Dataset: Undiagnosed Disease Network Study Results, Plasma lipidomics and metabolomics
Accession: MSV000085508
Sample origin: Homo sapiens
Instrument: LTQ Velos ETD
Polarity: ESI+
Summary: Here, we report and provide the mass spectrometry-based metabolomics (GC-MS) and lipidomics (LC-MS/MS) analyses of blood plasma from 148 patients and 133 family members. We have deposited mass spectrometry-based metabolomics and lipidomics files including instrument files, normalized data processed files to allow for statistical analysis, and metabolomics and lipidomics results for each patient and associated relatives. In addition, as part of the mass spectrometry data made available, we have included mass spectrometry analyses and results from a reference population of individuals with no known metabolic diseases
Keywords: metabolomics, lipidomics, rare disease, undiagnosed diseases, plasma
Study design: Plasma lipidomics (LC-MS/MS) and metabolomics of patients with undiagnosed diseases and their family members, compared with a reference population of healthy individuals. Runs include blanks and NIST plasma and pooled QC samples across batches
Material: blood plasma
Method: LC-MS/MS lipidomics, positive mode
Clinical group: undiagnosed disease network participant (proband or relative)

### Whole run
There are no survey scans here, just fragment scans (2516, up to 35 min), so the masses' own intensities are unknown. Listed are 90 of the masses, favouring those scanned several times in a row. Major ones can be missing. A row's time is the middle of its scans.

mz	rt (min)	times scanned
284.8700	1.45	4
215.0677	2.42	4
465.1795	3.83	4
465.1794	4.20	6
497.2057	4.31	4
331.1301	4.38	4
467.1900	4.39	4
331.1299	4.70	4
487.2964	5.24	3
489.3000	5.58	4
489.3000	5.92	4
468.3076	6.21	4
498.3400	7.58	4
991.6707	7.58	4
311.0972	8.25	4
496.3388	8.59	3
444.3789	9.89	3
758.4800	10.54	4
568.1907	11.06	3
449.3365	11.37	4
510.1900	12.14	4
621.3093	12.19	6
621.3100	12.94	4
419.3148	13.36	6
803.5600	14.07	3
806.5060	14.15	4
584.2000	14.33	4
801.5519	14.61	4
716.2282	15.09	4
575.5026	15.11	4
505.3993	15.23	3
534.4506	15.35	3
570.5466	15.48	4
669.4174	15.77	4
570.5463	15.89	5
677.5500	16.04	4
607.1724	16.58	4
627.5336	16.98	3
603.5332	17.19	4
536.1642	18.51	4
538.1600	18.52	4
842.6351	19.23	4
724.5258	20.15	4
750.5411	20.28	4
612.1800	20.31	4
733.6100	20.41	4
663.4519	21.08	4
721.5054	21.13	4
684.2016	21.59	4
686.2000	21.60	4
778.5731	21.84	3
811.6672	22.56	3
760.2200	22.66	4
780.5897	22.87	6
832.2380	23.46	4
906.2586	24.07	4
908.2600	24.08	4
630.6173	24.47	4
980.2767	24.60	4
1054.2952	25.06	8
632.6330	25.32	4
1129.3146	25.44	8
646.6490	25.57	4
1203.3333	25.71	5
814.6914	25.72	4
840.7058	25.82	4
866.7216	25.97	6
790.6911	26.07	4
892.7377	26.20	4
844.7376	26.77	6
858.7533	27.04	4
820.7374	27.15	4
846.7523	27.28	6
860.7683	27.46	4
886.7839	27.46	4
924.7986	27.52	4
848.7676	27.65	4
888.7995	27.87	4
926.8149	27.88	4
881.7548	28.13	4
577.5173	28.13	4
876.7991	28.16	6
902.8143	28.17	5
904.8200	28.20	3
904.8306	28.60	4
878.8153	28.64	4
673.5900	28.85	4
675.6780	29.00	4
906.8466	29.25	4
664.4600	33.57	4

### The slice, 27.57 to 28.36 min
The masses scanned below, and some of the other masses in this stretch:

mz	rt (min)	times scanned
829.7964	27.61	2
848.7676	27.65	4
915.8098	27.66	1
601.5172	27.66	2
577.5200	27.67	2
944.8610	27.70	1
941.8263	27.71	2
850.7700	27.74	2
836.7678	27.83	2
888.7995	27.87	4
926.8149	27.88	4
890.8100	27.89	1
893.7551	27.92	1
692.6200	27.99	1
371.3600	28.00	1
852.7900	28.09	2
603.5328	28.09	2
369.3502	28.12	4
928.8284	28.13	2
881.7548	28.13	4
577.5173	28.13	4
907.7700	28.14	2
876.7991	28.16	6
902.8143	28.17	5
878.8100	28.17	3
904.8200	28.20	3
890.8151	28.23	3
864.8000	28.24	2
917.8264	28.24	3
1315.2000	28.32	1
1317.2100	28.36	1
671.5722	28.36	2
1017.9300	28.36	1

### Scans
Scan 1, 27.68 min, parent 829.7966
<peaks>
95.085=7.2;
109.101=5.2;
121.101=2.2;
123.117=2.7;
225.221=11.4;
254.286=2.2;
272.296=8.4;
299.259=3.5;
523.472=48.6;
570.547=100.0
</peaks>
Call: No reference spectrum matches. No confident formula. Small ions: 109.101 C8H13+, 95.085 C7H11+.

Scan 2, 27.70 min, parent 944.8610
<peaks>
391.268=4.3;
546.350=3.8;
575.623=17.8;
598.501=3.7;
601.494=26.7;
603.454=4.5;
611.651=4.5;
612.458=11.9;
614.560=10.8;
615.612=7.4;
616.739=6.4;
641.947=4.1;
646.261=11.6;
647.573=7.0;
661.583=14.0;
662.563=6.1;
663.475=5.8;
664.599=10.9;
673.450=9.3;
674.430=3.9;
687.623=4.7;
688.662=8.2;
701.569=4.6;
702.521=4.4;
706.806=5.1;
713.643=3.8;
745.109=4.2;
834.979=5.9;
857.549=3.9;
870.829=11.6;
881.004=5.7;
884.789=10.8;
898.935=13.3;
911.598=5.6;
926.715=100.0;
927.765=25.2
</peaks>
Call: Ion formula probably C60H114NO6+.

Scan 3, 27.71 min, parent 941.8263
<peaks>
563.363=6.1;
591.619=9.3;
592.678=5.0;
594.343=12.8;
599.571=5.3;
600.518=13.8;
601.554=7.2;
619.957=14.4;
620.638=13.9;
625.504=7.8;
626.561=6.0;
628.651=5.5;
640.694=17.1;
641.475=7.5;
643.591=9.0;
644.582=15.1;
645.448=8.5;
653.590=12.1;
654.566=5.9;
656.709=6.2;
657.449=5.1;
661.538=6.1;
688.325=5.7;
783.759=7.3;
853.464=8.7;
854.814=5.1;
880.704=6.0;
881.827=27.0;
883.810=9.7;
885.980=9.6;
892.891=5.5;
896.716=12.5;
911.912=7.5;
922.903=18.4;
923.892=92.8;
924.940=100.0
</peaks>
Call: Ion formula probably C59H109N2O6+. Another ion of the same compound would help confirm this.

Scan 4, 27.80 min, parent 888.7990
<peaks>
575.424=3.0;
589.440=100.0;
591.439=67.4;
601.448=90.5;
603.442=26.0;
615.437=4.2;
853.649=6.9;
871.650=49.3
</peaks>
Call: The ion is C56H106NO6+. A better scan would help confirm this. Much of the strong signal is not assigned to this ion.

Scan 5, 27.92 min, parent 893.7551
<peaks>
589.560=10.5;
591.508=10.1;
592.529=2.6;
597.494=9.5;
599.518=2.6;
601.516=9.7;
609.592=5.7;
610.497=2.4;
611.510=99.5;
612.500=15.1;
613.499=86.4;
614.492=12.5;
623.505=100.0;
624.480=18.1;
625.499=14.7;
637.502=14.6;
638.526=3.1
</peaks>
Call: Ion formula probably C56H102NaO6+. A better scan would help confirm this.

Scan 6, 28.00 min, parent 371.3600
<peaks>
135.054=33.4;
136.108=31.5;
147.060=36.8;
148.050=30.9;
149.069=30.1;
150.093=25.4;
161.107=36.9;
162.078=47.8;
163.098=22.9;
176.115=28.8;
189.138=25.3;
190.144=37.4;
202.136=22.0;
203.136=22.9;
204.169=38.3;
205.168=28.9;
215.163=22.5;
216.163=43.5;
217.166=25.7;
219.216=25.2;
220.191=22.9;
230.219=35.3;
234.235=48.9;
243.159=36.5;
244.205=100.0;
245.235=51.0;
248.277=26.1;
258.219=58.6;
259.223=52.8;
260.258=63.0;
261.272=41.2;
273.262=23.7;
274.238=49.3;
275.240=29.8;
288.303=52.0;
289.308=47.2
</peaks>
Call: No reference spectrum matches. No confident formula. Small ions: 163.098 C8H11N4+, 161.107 C10H13N2+.

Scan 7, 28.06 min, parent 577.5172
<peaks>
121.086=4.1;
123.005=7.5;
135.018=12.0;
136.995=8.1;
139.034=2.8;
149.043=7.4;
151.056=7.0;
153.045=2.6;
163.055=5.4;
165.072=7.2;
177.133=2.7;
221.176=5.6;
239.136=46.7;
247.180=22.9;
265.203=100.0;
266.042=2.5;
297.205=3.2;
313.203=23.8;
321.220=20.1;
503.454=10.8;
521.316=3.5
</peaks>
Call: The ion is C37H69O4+. A better scan would help confirm this. Much of the strong signal is not assigned to this ion.

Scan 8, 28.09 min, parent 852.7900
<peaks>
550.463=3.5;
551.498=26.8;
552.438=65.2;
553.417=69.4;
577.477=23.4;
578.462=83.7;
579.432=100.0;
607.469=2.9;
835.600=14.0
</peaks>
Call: Ion formula probably C53H104NO6+. The selected precursor is its M+2 isotope peak.

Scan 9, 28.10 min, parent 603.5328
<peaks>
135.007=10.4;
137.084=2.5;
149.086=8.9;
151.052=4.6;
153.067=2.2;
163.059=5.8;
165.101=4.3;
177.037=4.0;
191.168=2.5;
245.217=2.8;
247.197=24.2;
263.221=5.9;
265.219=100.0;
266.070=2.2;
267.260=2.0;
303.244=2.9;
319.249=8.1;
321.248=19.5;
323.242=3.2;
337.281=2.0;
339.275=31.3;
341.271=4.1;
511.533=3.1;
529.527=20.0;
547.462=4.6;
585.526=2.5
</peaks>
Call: The ion is C39H71O4+. A better scan would help confirm this. Much of the strong signal is not assigned to this ion.

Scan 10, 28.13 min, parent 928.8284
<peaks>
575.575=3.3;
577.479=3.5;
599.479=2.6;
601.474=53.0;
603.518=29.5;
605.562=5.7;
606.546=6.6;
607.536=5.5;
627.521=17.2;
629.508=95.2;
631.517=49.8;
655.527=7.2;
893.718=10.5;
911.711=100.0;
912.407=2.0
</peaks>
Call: The ion is C59H110NO6+. A better scan would help confirm this.

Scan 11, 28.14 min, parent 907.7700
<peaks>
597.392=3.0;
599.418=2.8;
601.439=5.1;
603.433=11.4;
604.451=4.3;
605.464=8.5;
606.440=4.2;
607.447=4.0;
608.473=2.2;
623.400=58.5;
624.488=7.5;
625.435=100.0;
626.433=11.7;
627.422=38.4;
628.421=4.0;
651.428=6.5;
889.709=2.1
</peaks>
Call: The ion is C57H104NaO6+. A better scan would help confirm this. Much of the strong signal is not assigned to this ion.

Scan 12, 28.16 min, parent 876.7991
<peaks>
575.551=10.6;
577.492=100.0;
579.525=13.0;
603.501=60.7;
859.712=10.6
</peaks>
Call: The ion is C55H106NO6+. A better scan would help confirm this. Much of the strong signal is not assigned to this ion.

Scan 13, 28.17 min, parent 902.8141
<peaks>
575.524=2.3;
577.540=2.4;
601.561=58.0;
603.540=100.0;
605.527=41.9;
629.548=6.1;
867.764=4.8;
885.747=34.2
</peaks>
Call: The ion is C57H108NO6+.

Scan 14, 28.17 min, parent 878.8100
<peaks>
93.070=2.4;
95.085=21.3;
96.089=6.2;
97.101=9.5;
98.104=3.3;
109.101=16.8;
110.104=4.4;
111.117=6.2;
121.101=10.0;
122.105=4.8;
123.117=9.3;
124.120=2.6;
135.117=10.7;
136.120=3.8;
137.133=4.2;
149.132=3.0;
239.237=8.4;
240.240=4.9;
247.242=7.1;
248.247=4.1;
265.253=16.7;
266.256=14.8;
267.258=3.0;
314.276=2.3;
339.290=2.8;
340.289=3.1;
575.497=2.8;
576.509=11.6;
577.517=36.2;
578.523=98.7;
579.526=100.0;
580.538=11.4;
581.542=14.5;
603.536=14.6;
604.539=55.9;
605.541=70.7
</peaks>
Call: Ion formula probably C55H106NO6+. The selected precursor is its M+2 isotope peak.

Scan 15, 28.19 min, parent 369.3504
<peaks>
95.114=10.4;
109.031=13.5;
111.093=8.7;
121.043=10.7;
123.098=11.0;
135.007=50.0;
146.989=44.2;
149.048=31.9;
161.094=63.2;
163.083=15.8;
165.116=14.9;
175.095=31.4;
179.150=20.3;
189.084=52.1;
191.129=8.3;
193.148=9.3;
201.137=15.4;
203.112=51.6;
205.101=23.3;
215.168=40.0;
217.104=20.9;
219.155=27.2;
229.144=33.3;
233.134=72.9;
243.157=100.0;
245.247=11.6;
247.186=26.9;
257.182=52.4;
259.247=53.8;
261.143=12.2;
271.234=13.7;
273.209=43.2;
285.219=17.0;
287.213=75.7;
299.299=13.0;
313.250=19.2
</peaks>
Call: Ion formula probably C27H45+. A better scan would help confirm this. Much of the strong signal is not assigned to this ion.

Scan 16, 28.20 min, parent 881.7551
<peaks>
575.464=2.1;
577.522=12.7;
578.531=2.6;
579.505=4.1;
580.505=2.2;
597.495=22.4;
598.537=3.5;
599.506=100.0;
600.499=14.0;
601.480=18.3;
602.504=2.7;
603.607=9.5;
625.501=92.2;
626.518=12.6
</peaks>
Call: The ion is C55H102NaO6+. A better scan would help confirm this.

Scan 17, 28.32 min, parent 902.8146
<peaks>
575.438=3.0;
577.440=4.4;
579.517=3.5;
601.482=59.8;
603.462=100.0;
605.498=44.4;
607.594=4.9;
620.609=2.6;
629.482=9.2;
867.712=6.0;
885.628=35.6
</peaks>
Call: Ion formula probably C57H108NO6+. A better scan would help confirm this. Much of the strong signal is not assigned to this ion.

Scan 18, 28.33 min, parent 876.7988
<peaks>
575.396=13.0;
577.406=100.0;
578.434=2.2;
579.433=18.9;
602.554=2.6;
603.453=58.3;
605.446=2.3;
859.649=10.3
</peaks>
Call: The ion is C55H106NO6+. A better scan would help confirm this. Much of the strong signal is not assigned to this ion.

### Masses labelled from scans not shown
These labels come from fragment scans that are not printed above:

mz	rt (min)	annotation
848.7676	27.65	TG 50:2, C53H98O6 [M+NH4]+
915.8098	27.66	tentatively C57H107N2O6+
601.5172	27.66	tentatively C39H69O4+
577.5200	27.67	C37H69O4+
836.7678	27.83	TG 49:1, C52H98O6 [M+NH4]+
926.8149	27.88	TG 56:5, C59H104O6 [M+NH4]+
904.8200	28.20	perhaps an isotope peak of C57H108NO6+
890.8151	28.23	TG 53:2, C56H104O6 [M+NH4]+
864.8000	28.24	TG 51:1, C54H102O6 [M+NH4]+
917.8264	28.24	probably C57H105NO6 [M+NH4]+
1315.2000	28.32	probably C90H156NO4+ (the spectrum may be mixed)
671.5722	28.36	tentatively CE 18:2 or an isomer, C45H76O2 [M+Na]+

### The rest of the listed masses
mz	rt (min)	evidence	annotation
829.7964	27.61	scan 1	unknown
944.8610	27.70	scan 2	tentatively C60H114NO6+
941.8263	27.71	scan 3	tentatively C59H109N2O6+
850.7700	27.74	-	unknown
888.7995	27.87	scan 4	probably C56H106NO6+ (the spectrum may be mixed)
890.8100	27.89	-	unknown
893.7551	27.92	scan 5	tentatively C56H102NaO6+
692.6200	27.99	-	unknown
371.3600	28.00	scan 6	unknown
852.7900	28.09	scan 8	perhaps an isotope peak of C53H104NO6+
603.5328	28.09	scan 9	probably C39H71O4+ (the spectrum may be mixed)
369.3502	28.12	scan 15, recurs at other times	tentatively C27H45+ (the spectrum may be mixed) (perhaps background, or a peak's tail)
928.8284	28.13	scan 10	probably C59H110NO6+
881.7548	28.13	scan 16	probably C55H102NaO6+
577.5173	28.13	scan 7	probably C37H69O4+ (the spectrum may be mixed)
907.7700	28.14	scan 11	probably C57H104NaO6+ (the spectrum may be mixed)
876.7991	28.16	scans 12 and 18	probably C55H106NO6+ (the spectrum may be mixed)
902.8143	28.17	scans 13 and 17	probably C57H108NO6+
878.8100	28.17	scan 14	perhaps an isotope peak of C55H106NO6+
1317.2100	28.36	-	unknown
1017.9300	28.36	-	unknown